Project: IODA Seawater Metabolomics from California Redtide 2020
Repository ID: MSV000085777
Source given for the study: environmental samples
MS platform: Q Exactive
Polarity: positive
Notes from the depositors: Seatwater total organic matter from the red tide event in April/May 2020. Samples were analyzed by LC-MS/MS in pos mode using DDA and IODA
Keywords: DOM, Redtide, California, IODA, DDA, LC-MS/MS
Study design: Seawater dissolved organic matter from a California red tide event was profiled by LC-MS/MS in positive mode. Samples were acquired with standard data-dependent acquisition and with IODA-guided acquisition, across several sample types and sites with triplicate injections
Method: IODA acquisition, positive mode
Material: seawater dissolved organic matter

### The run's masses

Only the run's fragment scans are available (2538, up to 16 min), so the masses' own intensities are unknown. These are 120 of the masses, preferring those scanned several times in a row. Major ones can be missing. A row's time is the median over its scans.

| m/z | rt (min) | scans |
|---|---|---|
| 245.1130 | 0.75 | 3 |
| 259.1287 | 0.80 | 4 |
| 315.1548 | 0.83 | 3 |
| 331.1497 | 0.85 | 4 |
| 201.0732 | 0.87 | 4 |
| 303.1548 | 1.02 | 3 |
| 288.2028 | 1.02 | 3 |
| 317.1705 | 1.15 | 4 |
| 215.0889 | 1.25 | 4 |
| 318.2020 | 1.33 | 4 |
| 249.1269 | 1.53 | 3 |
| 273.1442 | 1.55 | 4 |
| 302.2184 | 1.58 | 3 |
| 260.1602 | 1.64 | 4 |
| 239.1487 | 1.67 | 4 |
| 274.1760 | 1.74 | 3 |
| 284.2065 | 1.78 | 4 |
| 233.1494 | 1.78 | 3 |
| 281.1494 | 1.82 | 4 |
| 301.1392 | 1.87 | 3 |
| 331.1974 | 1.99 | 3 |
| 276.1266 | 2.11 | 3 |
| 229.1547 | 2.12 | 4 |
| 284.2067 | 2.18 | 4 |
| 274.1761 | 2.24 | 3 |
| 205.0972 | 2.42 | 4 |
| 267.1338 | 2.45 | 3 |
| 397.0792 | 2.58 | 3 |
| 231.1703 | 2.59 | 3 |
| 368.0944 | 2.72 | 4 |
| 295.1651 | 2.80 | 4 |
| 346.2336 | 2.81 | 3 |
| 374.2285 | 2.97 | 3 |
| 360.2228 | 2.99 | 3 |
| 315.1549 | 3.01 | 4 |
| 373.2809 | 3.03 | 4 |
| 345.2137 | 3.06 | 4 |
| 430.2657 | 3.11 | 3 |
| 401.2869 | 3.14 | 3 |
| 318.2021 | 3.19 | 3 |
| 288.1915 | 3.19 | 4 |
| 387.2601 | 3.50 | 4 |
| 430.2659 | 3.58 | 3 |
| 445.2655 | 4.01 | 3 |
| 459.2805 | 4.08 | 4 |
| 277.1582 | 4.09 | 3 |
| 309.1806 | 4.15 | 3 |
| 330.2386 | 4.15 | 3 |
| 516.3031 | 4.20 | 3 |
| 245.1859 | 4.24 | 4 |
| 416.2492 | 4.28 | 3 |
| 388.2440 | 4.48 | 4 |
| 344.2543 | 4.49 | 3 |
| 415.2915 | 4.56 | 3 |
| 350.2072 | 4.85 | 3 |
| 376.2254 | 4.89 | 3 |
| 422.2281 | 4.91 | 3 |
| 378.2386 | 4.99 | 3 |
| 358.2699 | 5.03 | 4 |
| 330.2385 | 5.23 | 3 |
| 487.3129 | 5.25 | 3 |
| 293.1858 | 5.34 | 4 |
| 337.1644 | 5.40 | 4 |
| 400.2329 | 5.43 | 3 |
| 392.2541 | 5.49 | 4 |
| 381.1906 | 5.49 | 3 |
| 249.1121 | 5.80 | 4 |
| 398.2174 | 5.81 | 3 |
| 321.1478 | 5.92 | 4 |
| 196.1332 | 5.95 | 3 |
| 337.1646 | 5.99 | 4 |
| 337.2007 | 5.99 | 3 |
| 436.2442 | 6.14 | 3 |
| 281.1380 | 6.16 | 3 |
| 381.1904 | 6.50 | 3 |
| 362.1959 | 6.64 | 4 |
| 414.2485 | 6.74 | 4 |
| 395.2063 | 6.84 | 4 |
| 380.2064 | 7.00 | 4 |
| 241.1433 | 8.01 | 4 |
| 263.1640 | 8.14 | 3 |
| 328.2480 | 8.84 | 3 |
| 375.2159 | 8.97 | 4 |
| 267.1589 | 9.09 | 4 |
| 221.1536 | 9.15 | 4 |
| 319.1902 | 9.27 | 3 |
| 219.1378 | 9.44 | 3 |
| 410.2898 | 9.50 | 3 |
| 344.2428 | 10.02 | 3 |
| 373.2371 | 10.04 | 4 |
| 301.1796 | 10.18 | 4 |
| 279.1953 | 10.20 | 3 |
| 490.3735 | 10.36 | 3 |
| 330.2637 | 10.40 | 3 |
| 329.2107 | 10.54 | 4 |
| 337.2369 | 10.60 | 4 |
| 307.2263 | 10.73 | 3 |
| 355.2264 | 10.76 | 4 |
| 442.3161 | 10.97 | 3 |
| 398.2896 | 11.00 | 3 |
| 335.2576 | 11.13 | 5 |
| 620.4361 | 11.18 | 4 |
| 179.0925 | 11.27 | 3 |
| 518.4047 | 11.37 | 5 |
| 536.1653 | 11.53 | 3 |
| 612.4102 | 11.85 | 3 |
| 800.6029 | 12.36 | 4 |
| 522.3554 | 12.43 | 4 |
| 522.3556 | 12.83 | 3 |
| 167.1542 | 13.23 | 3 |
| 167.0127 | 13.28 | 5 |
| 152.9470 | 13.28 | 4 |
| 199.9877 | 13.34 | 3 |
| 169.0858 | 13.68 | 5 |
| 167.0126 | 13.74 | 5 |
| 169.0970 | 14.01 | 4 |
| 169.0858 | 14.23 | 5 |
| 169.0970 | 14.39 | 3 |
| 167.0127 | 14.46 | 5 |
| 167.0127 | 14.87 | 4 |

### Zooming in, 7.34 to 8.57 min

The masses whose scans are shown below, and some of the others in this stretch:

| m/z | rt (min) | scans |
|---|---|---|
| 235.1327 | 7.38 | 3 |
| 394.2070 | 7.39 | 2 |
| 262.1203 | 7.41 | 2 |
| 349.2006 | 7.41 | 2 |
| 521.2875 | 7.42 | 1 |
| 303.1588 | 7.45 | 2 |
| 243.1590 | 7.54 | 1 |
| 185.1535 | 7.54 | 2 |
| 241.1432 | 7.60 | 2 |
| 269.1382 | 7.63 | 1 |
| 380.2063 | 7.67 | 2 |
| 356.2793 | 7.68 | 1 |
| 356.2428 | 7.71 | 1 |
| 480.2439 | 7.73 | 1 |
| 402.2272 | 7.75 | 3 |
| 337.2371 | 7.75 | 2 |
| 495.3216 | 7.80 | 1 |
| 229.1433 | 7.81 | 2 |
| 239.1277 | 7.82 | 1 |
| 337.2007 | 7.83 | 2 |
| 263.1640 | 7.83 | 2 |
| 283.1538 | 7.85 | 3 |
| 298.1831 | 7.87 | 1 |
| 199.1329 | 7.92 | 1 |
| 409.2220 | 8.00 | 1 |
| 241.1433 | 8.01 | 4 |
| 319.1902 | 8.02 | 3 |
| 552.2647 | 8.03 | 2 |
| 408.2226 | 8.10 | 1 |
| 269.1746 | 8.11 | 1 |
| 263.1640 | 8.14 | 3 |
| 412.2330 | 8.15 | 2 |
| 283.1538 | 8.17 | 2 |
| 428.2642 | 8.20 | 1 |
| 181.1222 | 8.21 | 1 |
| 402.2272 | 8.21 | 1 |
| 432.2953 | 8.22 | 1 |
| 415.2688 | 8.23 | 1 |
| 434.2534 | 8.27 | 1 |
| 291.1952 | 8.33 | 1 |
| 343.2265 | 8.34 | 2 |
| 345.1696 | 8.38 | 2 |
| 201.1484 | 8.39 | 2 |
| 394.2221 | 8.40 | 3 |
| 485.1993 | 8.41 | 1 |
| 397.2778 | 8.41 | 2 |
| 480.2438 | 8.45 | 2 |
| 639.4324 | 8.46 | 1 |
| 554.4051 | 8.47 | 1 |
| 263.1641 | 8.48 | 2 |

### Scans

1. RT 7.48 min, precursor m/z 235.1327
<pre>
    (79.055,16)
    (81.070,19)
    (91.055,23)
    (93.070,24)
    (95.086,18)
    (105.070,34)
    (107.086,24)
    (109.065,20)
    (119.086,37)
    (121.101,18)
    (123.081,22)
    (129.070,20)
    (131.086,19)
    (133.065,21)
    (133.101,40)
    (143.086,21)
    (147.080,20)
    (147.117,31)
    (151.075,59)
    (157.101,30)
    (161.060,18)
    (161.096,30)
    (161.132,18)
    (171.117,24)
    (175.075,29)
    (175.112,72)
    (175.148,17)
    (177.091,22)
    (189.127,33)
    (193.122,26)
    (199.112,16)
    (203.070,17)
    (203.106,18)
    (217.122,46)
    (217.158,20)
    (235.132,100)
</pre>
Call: Level 3: related to the [M+H]+ ion of Damsin, C=C1C(=O)OC2C1CCC(C)C1CCC(=O)C12C, with -CH2 (-14.0157 Da). 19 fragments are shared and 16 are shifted. Likely C14H18O3, observed as [M+H]+. The link is tentative.
Peak formulas, by exact mass:
- 79.055 C6H7+
- 81.070 C6H9+
- 91.055 C7H7+
- 93.070 C7H9+
- 95.086 C7H11+
- 105.070 C8H9+
- 107.086 C8H11+
- 109.065 C7H9O+
- 119.086 C9H11+
- 129.070 C10H9+
- 133.065 C9H9O+
- 143.086 C11H11+ loss of C3H8O3
- 147.117 C11H15+ loss of C3H4O3
- 157.101 C12H13+ loss of C2H6O3
- 161.060 C10H9O2+ loss of C4H10O
- 161.096 C11H13O+ loss of C3H6O2
- 161.132 C12H17+ loss of C2H2O3
- 171.117 C13H15+ loss of CH2O2 + H2O
- 175.075 C11H11O2+ loss of C3H8O
- 175.112 C12H15O+ loss of C2H4O2
- 177.091 C11H13O2+ loss of C3H6O
- 189.127 C13H17O+ loss of CH2O2
- 199.112 C14H15O+ loss of 2 H2O
- 217.122 C14H17O2+ loss of H2O
- 235.132 precursor

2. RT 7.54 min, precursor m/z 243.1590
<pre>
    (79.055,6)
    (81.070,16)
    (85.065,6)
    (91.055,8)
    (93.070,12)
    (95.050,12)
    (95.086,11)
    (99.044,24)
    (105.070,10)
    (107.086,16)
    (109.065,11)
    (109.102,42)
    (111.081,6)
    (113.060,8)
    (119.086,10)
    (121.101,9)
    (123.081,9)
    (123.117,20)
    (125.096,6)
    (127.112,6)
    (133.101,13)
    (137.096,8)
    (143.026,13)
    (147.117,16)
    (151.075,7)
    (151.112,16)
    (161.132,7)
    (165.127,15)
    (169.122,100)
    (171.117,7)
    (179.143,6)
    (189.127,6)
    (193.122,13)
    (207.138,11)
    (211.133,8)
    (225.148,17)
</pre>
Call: Ion formula C13H23O4+; adduct and structure open. Estimated probability 1.00.
Peak formulas, by exact mass:
- 79.055 C6H7+
- 81.070 C6H9+
- 85.065 C5H9O+
- 91.055 C7H7+
- 93.070 C7H9+
- 95.050 C6H7O+
- 95.086 C7H11+
- 99.044 C5H7O2+
- 105.070 C8H9+
- 107.086 C8H11+
- 109.065 C7H9O+
- 109.102 C8H13+
- 111.081 C7H11O+
- 113.060 C6H9O2+
- 119.086 C9H11+
- 123.117 C9H15+
- 125.096 C8H13O+
- 127.112 C8H15O+
- 137.096 C9H13O+
- 147.117 C11H15+
- 151.112 C10H15O+ loss of C3H8O3
- 161.132 C12H17+
- 165.127 C11H17O+ loss of C2H6O3
- 169.122 C10H17O2+ loss of C3H6O2
- 171.117 C13H15+
- 179.143 C12H19O+ loss of CH2O2 + H2O
- 189.127 C13H17O+ loss of 3 H2O
- 193.122 C12H17O2+
- 207.138 C13H19O2+ loss of 2 H2O
- 211.133 C12H19O3+ loss of CH4O
- 225.148 C13H21O3+ loss of H2O

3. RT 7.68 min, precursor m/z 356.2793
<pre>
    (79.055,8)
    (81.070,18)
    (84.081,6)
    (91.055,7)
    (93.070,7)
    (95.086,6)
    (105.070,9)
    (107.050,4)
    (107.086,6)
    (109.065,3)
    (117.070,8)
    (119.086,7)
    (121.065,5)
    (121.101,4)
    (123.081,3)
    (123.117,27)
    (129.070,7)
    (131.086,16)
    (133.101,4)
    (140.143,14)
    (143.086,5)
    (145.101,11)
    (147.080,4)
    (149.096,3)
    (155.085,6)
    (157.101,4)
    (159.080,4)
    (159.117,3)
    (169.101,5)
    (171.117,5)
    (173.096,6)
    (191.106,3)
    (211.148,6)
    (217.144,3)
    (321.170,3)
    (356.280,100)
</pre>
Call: Likely formula C20H37NO4 ([M+H]+, ion C20H38NO4+). Estimated probability 0.91.
Peak formulas, by exact mass:
- 79.055 C6H7+
- 81.070 C6H9+
- 84.081 C5H10N+
- 91.055 C7H7+
- 93.070 C7H9+
- 95.086 C7H11+
- 105.070 C8H9+
- 107.050 C7H7O+
- 107.086 C8H11+
- 109.065 C7H9O+
- 117.070 C9H9+
- 119.086 C9H11+
- 121.065 C8H9O+
- 123.117 C9H15+
- 129.070 C10H9+
- 140.143 C9H18N+
- 143.086 C11H11+
- 149.096 C10H13O+
- 155.085 C12H11+
- 157.101 C12H13+
- 159.080 C11H11O+
- 159.117 C12H15+
- 169.101 C13H13+
- 171.117 C13H15+
- 173.096 C12H13O+
- 191.106 C12H15O2+
- 217.144 C11H21O4+
- 356.280 precursor

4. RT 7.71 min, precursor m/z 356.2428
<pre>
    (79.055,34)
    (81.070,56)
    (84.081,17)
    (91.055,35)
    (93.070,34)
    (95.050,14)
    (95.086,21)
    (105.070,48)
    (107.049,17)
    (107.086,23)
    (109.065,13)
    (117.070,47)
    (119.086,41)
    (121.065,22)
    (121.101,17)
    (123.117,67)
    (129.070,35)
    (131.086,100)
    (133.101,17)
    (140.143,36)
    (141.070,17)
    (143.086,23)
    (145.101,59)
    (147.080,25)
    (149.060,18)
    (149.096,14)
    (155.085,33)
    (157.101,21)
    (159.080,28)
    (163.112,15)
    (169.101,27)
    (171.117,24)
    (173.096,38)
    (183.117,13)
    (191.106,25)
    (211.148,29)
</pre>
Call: Ion formula C19H34NO5+; adduct and structure open. Estimated probability 0.99.
Peak formulas, by exact mass:
- 79.055 C6H7+
- 81.070 C6H9+
- 91.055 C7H7+
- 93.070 C7H9+
- 95.050 C6H7O+
- 95.086 C7H11+
- 105.070 C8H9+
- 107.049 C7H7O+
- 107.086 C8H11+
- 109.065 C7H9O+
- 117.070 C9H9+
- 119.086 C9H11+
- 121.065 C8H9O+
- 123.117 C9H15+
- 129.070 C10H9+
- 141.070 C11H9+
- 143.086 C11H11+
- 149.060 C9H9O2+
- 149.096 C10H13O+
- 155.085 C12H11+
- 157.101 C12H13+
- 159.080 C11H11O+
- 163.112 C11H15O+
- 169.101 C13H13+
- 171.117 C13H15+
- 173.096 C12H13O+
- 183.117 C14H15+
- 191.106 C12H15O2+
- 211.148 C16H19+

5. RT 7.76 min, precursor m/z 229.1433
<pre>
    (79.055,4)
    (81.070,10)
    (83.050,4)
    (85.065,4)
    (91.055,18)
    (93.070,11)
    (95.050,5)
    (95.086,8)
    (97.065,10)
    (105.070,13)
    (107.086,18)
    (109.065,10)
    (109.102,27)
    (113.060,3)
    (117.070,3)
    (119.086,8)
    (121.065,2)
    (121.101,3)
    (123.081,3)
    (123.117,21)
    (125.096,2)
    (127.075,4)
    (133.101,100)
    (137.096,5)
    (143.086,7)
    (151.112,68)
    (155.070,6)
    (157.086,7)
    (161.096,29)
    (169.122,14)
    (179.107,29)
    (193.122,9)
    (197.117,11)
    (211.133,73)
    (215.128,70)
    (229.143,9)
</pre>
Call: Likely formula C12H20O4 ([M+H]+, ion C12H21O4+). Estimated probability 0.97.
Peak formulas, by exact mass:
- 81.070 C6H9+
- 91.055 C7H7+
- 93.070 C7H9+
- 95.050 C6H7O+
- 95.086 C7H11+
- 97.065 C6H9O+
- 105.070 C8H9+
- 107.086 C8H11+
- 109.065 C7H9O+
- 109.102 C8H13+
- 119.086 C9H11+
- 123.117 C9H15+
- 137.096 C9H13O+ loss of C3H8O3
- 143.086 C11H11+
- 151.112 C10H15O+ loss of C2H6O3
- 155.070 C8H11O3+ loss of C4H10O
- 157.086 C8H13O3+ loss of C4H8O
- 161.096 C11H13O+
- 169.122 C10H17O2+ loss of C2H4O2
- 179.107 C11H15O2+
- 193.122 C12H17O2+ loss of 2 H2O
- 197.117 C11H17O3+ loss of CH4O
- 211.133 C12H19O3+ loss of H2O
- 215.128 C11H19O4+ loss of CH2
- 229.143 precursor

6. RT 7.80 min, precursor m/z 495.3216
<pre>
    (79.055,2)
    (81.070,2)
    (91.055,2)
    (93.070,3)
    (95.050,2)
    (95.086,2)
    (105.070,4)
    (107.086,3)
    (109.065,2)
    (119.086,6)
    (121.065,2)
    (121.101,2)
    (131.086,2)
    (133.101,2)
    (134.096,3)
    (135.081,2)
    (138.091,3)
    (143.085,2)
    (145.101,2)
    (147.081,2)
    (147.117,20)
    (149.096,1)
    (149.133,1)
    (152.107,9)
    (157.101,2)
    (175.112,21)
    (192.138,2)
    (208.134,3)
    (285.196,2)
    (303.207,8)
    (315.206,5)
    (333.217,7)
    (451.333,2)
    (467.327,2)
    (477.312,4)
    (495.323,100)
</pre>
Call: Ion formula C30H43N2O4+; adduct and structure open. Estimated probability 0.99.
Peak formulas, by exact mass:
- 79.055 C6H7+
- 81.070 C6H9+
- 91.055 C7H7+
- 93.070 C7H9+
- 95.050 C6H7O+
- 95.086 C7H11+
- 105.070 C8H9+
- 107.086 C8H11+
- 109.065 C7H9O+
- 119.086 C9H11+
- 121.065 C8H9O+
- 134.096 C9H12N+
- 138.091 C8H12NO+
- 143.085 C11H11+
- 147.117 C11H15+
- 149.096 C10H13O+
- 149.133 C11H17+
- 152.107 C9H14NO+
- 157.101 C12H13+
- 175.112 C12H15O+
- 192.138 C12H18NO+
- 208.134 C12H18NO2+
- 285.196 C18H25N2O+
- 303.207 C18H27N2O2+
- 315.206 C19H27N2O2+
- 333.217 C19H29N2O3+
- 451.333 C29H43N2O2+ loss of CO2
- 467.327 C29H43N2O3+ loss of CO
- 477.312 C30H41N2O3+ loss of H2O
- 495.323 precursor

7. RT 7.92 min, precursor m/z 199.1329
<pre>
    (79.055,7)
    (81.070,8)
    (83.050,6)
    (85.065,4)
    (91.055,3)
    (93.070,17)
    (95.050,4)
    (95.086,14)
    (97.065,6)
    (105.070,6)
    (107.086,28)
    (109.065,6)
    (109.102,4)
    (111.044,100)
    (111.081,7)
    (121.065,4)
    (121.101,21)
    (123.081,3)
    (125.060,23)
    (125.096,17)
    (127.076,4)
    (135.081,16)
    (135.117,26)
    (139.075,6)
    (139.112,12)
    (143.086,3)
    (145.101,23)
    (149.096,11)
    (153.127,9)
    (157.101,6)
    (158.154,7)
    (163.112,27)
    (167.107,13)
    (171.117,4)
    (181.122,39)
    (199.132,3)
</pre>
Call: Likely formula C11H18O3 ([M+H]+, ion C11H19O3+). Estimated probability 0.94.
Peak formulas, by exact mass:
- 79.055 C6H7+
- 81.070 C6H9+
- 83.050 C5H7O+
- 85.065 C5H9O+
- 93.070 C7H9+
- 95.086 C7H11+
- 97.065 C6H9O+
- 105.070 C8H9+
- 107.086 C8H11+ loss of C3H8O3
- 109.065 C7H9O+ loss of C4H10O2
- 109.102 C8H13+ loss of C3H6O3
- 111.044 C6H7O2+ loss of C5H12O
- 111.081 C7H11O+ loss of C4H8O2
- 125.060 C7H9O2+ loss of C4H10O
- 125.096 C8H13O+ loss of C3H6O2
- 135.117 C10H15+ loss of CH2O2 + H2O
- 139.075 C8H11O2+ loss of C3H8O
- 139.112 C9H15O+ loss of C2H4O2
- 149.096 C10H13O+
- 153.127 C10H17O+ loss of CH2O2
- 163.112 C11H15O+ loss of 2 H2O
- 167.107 C10H15O2+ loss of CH4O
- 181.122 C11H17O2+ loss of H2O
- 199.132 precursor

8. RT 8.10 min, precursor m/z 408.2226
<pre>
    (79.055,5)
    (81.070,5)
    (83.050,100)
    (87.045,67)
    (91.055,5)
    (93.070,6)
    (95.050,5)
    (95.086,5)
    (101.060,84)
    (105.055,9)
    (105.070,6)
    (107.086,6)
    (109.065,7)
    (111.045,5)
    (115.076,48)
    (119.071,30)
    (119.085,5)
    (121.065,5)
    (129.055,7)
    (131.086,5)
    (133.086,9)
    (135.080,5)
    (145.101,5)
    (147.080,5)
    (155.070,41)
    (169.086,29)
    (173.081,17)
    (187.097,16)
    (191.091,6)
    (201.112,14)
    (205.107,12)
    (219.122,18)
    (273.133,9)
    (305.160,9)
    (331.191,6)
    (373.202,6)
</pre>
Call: Likely formula C18H30O9 ([M+NH4]+, ion C18H34NO9+). Estimated probability 0.98. Likely class: Carboxylic acids and derivatives.
Peak formulas, by exact mass:
- 79.055 C6H7+
- 81.070 C6H9+
- 83.050 C5H7O+
- 87.045 C4H7O2+
- 91.055 C7H7+
- 93.070 C7H9+
- 95.050 C6H7O+
- 95.086 C7H11+
- 101.060 C5H9O2+
- 105.055 C4H9O3+
- 105.070 C8H9+
- 107.086 C8H11+
- 109.065 C7H9O+
- 111.045 C6H7O2+
- 115.076 C6H11O2+
- 119.071 C5H11O3+
- 119.085 C9H11+
- 121.065 C8H9O+
- 129.055 C6H9O3+
- 155.070 C8H11O3+
- 169.086 C9H13O3+
- 173.081 C8H13O4+
- 187.097 C9H15O4+
- 191.091 C8H15O5+
- 201.112 C10H17O4+
- 205.107 C9H17O5+
- 219.122 C10H19O5+
- 273.133 C13H21O6+
- 305.160 C14H25O7+

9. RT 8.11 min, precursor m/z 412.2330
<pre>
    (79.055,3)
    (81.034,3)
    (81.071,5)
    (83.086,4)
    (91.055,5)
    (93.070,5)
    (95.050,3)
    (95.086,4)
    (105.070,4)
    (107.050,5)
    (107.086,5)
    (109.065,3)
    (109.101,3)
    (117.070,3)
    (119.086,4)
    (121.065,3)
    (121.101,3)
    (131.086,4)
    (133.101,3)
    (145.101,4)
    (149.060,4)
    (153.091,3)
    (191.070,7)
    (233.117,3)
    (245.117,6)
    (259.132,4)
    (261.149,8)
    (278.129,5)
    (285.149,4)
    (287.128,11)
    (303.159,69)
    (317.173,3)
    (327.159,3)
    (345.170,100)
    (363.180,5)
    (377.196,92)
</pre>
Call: Likely formula C21H30O7 ([M+NH4]+, ion C21H34NO7+). Estimated probability 0.92.
Peak formulas, by exact mass:
- 81.071 C6H9+
- 83.086 C6H11+
- 91.055 C7H7+
- 93.070 C7H9+
- 105.070 C8H9+
- 107.050 C7H7O+
- 107.086 C8H11+
- 119.086 C9H11+
- 191.070 C11H11O3+
- 261.149 C16H21O3+
- 285.149 C18H21O3+
- 303.159 C18H23O4+
- 345.170 C20H25O5+
- 363.180 C20H27O6+
- 377.196 C21H29O6+ loss of H2O + NH3

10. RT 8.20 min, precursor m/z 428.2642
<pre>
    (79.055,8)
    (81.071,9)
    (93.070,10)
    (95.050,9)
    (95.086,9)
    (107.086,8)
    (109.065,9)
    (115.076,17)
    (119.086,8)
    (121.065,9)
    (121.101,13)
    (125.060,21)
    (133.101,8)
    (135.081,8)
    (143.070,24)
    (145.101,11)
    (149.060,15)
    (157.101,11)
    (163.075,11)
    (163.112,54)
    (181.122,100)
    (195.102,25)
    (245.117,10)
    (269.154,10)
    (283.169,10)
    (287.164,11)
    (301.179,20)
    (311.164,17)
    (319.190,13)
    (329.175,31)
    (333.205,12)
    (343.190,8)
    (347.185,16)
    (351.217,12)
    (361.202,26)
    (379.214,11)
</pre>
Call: Likely formula C22H34O7 ([M+NH4]+, ion C22H38NO7+). Estimated probability 0.95.
Peak formulas, by exact mass:
- 79.055 C6H7+
- 81.071 C6H9+
- 93.070 C7H9+
- 95.050 C6H7O+
- 95.086 C7H11+
- 107.086 C8H11+
- 109.065 C7H9O+
- 115.076 C6H11O2+
- 119.086 C9H11+
- 121.065 C8H9O+
- 125.060 C7H9O2+
- 143.070 C7H11O3+
- 149.060 C9H9O2+
- 157.101 C12H13+
- 163.075 C10H11O2+
- 163.112 C11H15O+
- 181.122 C11H17O2+
- 195.102 C11H15O3+
- 283.169 C19H23O2+
- 301.179 C19H25O3+
- 311.164 C20H23O3+
- 319.190 C19H27O4+
- 329.175 C20H25O4+
- 343.190 C21H27O4+
- 347.185 C20H27O5+
- 351.217 C20H31O5+ loss of C2H7NO2
- 361.202 C21H29O5+

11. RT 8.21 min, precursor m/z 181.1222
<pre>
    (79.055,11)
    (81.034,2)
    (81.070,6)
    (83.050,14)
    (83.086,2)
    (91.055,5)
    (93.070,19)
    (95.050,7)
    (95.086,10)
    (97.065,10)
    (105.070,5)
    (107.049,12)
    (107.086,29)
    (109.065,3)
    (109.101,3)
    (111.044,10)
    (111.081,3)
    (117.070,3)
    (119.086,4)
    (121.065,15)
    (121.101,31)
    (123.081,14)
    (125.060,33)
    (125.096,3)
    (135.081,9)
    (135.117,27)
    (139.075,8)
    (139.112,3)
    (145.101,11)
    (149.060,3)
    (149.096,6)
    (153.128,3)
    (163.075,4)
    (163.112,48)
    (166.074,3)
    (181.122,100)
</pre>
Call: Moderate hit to Dihydroactinidiolide, C1=C2C(C)(C)CCCC2(C)OC1=O; C11H16O2 as [M+H]+. The formula is firmer than the structure. Class: Organoheterocyclic compounds / Benzofurans.
Peak formulas, by exact mass:
- 79.055 C6H7+
- 81.070 C6H9+
- 83.086 C6H11+ loss of C5H6O2
- 91.055 C7H7+ loss of C4H10O2
- 93.070 C7H9+ loss of C4H8O2
- 95.086 C7H11+ loss of C4H6O2
- 97.065 C6H9O+ loss of C5H8O
- 105.070 C8H9+ loss of C3H8O2
- 107.049 C7H7O+ loss of C4H10O
- 107.086 C8H11+ loss of C3H6O2
- 109.101 C8H13+ loss of C3H4O2
- 111.044 C6H7O2+ loss of C5H10
- 119.086 C9H11+ loss of C2H6O2
- 121.065 C8H9O+ loss of C3H8O
- 125.060 C7H9O2+ loss of C4H8
- 135.117 C10H15+ loss of CH2O2
- 139.075 C8H11O2+ loss of C3H6
- 153.128 C10H17O+ loss of CO
- 163.112 C11H15O+ loss of H2O
- 181.122 precursor

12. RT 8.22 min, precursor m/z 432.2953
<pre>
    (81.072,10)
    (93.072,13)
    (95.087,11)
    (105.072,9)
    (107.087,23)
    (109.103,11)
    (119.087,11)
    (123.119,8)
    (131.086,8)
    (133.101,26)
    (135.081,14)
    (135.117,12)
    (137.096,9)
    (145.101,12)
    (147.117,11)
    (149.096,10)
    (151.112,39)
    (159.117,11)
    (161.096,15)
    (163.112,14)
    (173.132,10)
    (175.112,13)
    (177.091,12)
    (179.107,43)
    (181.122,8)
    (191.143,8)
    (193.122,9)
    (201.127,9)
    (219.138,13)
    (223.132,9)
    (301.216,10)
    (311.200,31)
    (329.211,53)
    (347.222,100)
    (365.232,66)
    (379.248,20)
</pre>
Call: Likely formula C22H38O7 ([M+NH4]+, ion C22H42NO7+). Estimated probability 0.93.
Peak formulas, by exact mass:
- 135.117 C10H15+
- 137.096 C9H13O+
- 147.117 C11H15+
- 149.096 C10H13O+
- 151.112 C10H15O+
- 159.117 C12H15+
- 161.096 C11H13O+
- 163.112 C11H15O+
- 173.132 C13H17+
- 175.112 C12H15O+
- 177.091 C11H13O2+
- 179.107 C11H15O2+
- 181.122 C11H17O2+
- 191.143 C13H19O+
- 193.122 C12H17O2+
- 201.127 C14H17O+
- 219.138 C14H19O2+
- 301.216 C20H29O2+
- 329.211 C21H29O3+
- 347.222 C21H31O4+
- 365.232 C21H33O5+
- 379.248 C22H35O5+ loss of 2 H2O + NH3

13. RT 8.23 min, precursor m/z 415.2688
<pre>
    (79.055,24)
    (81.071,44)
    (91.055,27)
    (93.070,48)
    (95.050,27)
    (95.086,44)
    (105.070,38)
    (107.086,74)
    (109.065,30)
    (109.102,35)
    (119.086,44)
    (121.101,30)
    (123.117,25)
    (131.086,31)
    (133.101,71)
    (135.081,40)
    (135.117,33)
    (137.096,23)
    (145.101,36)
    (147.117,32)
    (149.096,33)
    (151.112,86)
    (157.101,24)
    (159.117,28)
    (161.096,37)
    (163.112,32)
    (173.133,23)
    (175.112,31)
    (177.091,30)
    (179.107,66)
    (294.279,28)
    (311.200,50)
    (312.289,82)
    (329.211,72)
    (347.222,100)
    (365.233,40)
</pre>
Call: Appears at about the same time as scan 12, and together they fit one molecule, C22H38O7, as [M+NH4]+ there and [M+H]+ here. The ion is then C22H39O7+.
Peak formulas, by exact mass:
- 79.055 C6H7+
- 81.071 C6H9+
- 91.055 C7H7+
- 93.070 C7H9+
- 95.050 C6H7O+
- 95.086 C7H11+
- 105.070 C8H9+
- 107.086 C8H11+
- 109.065 C7H9O+
- 109.102 C8H13+
- 119.086 C9H11+
- 123.117 C9H15+
- 135.117 C10H15+
- 137.096 C9H13O+
- 147.117 C11H15+
- 149.096 C10H13O+
- 151.112 C10H15O+
- 157.101 C12H13+
- 159.117 C12H15+
- 161.096 C11H13O+
- 163.112 C11H15O+
- 173.133 C13H17+
- 175.112 C12H15O+
- 177.091 C11H13O2+
- 179.107 C11H15O2+
- 329.211 C21H29O3+
- 347.222 C21H31O4+
- 365.233 C21H33O5+

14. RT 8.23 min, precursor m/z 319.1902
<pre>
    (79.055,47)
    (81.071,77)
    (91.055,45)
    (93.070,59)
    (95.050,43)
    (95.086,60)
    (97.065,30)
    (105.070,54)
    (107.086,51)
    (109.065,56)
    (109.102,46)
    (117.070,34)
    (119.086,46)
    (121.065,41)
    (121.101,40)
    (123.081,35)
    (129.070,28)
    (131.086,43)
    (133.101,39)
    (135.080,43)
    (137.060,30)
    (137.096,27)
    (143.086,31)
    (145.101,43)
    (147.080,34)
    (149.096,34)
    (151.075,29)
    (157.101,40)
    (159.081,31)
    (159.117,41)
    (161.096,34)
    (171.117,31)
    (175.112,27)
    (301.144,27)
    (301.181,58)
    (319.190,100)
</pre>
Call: Ion formula C19H27O4+; adduct and structure open. Estimated probability 1.00.
Peak formulas, by exact mass:
- 79.055 C6H7+
- 81.071 C6H9+
- 91.055 C7H7+
- 93.070 C7H9+
- 95.050 C6H7O+
- 95.086 C7H11+
- 97.065 C6H9O+
- 105.070 C8H9+
- 107.086 C8H11+
- 109.065 C7H9O+
- 109.102 C8H13+
- 117.070 C9H9+
- 119.086 C9H11+
- 121.065 C8H9O+
- 129.070 C10H9+
- 137.060 C8H9O2+
- 137.096 C9H13O+
- 143.086 C11H11+
- 149.096 C10H13O+
- 151.075 C9H11O2+
- 157.101 C12H13+
- 159.081 C11H11O+
- 159.117 C12H15+
- 161.096 C11H13O+
- 171.117 C13H15+
- 175.112 C12H15O+
- 301.181 C19H25O3+ loss of H2O
- 319.190 precursor

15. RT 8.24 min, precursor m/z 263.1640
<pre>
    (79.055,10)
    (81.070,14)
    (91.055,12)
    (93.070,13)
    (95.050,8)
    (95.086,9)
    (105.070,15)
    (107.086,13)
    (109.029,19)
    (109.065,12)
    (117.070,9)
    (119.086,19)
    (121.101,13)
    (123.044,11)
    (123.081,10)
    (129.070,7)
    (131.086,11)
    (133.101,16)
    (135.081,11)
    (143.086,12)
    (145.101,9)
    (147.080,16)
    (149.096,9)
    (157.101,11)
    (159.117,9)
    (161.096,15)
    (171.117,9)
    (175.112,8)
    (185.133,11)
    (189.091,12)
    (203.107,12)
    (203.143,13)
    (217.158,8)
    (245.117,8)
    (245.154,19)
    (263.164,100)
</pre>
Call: Ion formula C16H23O3+; adduct and structure open. Estimated probability 1.00.
Peak formulas, by exact mass:
- 79.055 C6H7+
- 81.070 C6H9+
- 91.055 C7H7+
- 93.070 C7H9+
- 95.050 C6H7O+
- 95.086 C7H11+
- 105.070 C8H9+
- 107.086 C8H11+
- 109.029 C6H5O2+
- 109.065 C7H9O+
- 117.070 C9H9+
- 119.086 C9H11+
- 123.044 C7H7O2+
- 129.070 C10H9+
- 143.086 C11H11+
- 149.096 C10H13O+
- 157.101 C12H13+
- 159.117 C12H15+
- 161.096 C11H13O+
- 171.117 C13H15+ loss of C3H8O3
- 175.112 C12H15O+ loss of C4H8O2
- 185.133 C14H17+ loss of C2H6O3
- 189.091 C12H13O2+ loss of C4H10O
- 203.107 C13H15O2+ loss of C3H8O
- 203.143 C14H19O+ loss of C2H4O2
- 217.158 C15H21O+ loss of CH2O2
- 245.154 C16H21O2+ loss of H2O
- 263.164 precursor

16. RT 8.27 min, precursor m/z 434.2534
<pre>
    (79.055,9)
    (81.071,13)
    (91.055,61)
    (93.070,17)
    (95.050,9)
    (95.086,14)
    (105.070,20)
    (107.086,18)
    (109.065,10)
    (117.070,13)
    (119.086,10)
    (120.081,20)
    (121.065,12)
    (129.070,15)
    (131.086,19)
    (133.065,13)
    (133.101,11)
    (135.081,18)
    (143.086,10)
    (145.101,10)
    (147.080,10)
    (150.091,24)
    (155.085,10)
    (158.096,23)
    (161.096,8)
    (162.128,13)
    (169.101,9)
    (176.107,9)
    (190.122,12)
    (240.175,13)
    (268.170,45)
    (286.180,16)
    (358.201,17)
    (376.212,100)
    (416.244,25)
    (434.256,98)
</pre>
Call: Ion formula C24H36NO6+; adduct and structure open. Estimated probability 1.00.
Peak formulas, by exact mass:
- 79.055 C6H7+
- 81.071 C6H9+
- 91.055 C7H7+
- 93.070 C7H9+
- 95.050 C6H7O+
- 95.086 C7H11+
- 105.070 C8H9+
- 107.086 C8H11+
- 109.065 C7H9O+
- 117.070 C9H9+
- 119.086 C9H11+
- 120.081 C8H10N+
- 121.065 C8H9O+
- 129.070 C10H9+
- 133.065 C9H9O+
- 143.086 C11H11+
- 150.091 C9H12NO+
- 155.085 C12H11+
- 158.096 C11H12N+
- 161.096 C11H13O+
- 162.128 C11H16N+
- 169.101 C13H13+
- 176.107 C11H14NO+
- 190.122 C12H16NO+
- 240.175 C17H22N+
- 268.170 C18H22NO+
- 286.180 C18H24NO2+
- 358.201 C21H28NO4+ loss of C3H8O2
- 376.212 C21H30NO5+ loss of C3H6O
- 416.244 C24H34NO5+ loss of H2O
- 434.256 precursor

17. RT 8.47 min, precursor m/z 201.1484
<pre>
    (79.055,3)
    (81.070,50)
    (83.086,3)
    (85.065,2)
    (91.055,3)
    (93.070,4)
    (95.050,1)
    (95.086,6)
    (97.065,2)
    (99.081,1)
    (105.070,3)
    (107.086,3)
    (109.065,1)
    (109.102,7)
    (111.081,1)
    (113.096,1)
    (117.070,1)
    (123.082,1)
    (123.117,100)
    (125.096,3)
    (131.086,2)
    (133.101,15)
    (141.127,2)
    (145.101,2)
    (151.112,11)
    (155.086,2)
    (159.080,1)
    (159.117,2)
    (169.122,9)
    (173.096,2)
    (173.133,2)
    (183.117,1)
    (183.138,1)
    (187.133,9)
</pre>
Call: Likely formula C11H20O3 ([M+H]+, ion C11H21O3+). Estimated probability 0.94.
Peak formulas, by exact mass:
- 81.070 C6H9+
- 93.070 C7H9+
- 95.086 C7H11+
- 109.102 C8H13+ loss of C3H8O3
- 123.117 C9H15+ loss of C2H6O3
- 151.112 C10H15O+
- 169.122 C10H17O2+ loss of CH4O
- 187.133 C10H19O3+ loss of CH2

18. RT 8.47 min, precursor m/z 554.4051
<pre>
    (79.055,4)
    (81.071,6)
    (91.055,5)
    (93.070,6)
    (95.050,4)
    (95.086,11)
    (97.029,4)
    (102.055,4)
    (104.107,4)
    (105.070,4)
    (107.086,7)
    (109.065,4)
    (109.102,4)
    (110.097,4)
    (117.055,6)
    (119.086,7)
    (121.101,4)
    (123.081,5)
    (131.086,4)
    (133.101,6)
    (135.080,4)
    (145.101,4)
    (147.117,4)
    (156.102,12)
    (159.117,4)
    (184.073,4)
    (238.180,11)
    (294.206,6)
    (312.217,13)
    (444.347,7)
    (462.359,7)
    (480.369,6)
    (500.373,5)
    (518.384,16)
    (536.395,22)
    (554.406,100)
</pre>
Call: Likely formula C31H55NO7 ([M+H]+, ion C31H56NO7+). Estimated probability 0.85.
Peak formulas, by exact mass:
- 79.055 C6H7+
- 81.071 C6H9+
- 91.055 C7H7+
- 93.070 C7H9+
- 95.050 C6H7O+
- 95.086 C7H11+
- 97.029 C5H5O2+
- 102.055 C4H8NO2+
- 104.107 C5H14NO+
- 105.070 C8H9+
- 107.086 C8H11+
- 109.065 C7H9O+
- 109.102 C8H13+
- 110.097 C7H12N+
- 117.055 C5H9O3+
- 119.086 C9H11+
- 147.117 C11H15+
- 156.102 C8H14NO2+
- 159.117 C12H15+
- 238.180 C14H24NO2+
- 294.206 C17H28NO3+
- 312.217 C17H30NO4+
- 444.347 C28H46NO3+
- 462.359 C28H48NO4+ loss of C3H8O3
- 480.369 C28H50NO5+ loss of C3H6O2
- 500.373 C31H50NO4+ loss of 3 H2O
- 518.384 C31H52NO5+ loss of 2 H2O
- 536.395 C31H54NO6+ loss of H2O
- 554.406 precursor

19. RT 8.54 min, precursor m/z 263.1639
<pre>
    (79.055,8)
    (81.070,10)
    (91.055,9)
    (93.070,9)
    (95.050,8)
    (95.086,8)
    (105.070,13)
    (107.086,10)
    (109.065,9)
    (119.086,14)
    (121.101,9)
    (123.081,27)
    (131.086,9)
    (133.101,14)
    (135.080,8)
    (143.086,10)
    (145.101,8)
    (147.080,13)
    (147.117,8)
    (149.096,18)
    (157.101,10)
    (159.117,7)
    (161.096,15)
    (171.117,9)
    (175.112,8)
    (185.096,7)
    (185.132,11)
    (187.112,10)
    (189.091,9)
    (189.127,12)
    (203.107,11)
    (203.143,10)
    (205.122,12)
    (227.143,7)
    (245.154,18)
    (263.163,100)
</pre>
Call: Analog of parthenolide (C=C1C(=O)OC2C1CCC(C)=CCCC1(C)OC21); mass difference +14.0157, +CH2. (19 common, 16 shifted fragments) Likely C16H22O3, observed as [M+H]+. The formula is firmer than the structure.
Peak formulas, by exact mass:
- 79.055 C6H7+
- 81.070 C6H9+
- 91.055 C7H7+
- 93.070 C7H9+
- 95.086 C7H11+
- 105.070 C8H9+
- 107.086 C8H11+
- 109.065 C7H9O+
- 119.086 C9H11+
- 143.086 C11H11+
- 147.117 C11H15+
- 157.101 C12H13+
- 159.117 C12H15+
- 161.096 C11H13O+
- 171.117 C13H15+ loss of C3H8O3
- 175.112 C12H15O+ loss of C4H8O2
- 185.096 C13H13O+
- 185.132 C14H17+ loss of C2H6O3
- 187.112 C13H15O+ loss of C3H8O2
- 189.091 C12H13O2+ loss of C4H10O
- 189.127 C13H17O+ loss of C3H6O2
- 203.107 C13H15O2+ loss of C3H8O
- 203.143 C14H19O+ loss of C2H4O2
- 205.122 C13H17O2+ loss of C3H6O
- 227.143 C16H19O+ loss of 2 H2O
- 245.154 C16H21O2+ loss of H2O
- 263.163 precursor

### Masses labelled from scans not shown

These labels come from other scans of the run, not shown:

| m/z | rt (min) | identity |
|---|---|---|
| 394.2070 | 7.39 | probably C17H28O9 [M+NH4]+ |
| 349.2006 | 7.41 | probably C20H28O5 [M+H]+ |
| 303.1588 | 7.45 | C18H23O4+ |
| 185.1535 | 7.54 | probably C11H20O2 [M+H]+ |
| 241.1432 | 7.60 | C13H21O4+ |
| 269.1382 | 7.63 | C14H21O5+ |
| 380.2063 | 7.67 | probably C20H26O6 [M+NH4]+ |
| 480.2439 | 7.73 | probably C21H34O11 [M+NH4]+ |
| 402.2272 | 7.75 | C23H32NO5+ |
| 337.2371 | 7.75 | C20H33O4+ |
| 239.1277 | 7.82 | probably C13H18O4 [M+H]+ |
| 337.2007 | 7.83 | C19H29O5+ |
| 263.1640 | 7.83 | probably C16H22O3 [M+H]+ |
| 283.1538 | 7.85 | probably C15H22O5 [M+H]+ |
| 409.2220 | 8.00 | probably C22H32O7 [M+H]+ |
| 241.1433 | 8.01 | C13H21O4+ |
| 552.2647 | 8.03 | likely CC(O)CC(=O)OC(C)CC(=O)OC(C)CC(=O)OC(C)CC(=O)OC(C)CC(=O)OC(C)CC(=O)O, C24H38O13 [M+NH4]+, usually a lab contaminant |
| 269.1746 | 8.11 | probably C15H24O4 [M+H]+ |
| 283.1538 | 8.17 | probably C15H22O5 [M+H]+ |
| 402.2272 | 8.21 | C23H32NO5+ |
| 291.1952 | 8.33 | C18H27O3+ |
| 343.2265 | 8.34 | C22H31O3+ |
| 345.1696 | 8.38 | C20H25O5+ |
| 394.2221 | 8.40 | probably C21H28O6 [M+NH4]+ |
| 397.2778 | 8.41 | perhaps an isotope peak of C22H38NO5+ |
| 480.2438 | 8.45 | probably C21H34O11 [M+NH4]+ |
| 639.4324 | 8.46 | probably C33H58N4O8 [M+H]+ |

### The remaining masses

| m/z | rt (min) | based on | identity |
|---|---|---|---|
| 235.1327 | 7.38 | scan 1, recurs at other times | probably C14H18O3 [M+H]+ (perhaps background, or a peak's tail) |
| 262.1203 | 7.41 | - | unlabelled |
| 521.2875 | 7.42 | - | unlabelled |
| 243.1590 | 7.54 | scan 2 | C13H23O4+ |
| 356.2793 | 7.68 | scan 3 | probably C20H37NO4 [M+H]+ |
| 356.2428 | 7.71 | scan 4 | C19H34NO5+ |
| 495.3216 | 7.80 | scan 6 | C30H43N2O4+ |
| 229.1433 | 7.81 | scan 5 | probably C12H20O4 [M+H]+ |
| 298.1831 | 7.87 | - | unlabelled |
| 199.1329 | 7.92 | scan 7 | probably C11H18O3 [M+H]+ |
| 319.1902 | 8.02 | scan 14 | C19H27O4+ |
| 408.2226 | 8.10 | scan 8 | probably C18H30O9 [M+NH4]+ |
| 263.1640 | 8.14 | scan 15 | C16H23O3+ |
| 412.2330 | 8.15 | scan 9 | probably C21H30O7 [M+NH4]+ |
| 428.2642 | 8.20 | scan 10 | probably C22H34O7 [M+NH4]+ |
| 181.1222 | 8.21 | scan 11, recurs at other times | tentatively Dihydroactinidiolide or an isomer, C11H16O2 [M+H]+ (perhaps background, or a peak's tail) |
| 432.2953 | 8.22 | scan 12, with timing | probably [M+NH4]+ of the molecule that gives 415.2688 (C22H38O7) |
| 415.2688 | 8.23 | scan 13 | probably C22H38O7 [M+H]+ |
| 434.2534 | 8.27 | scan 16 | C24H36NO6+ |
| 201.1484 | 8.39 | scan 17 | probably C11H20O3 [M+H]+ |
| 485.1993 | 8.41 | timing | probably [M+Na]+ of the molecule that gives 480.2438 (C21H34O11) |
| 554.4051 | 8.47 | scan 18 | probably C31H55NO7 [M+H]+ |
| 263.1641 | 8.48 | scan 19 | probably C16H22O3 [M+H]+ |

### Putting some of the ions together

- At 8.23 min, 2 masses probably come from one molecule, C22H38O7: 415.2688 [M+H]+ and 432.2953 [M+NH4]+.
- At 8.45 min, 2 masses probably come from one molecule, C21H34O11: 480.2438 [M+NH4]+ and 485.1993 [M+Na]+.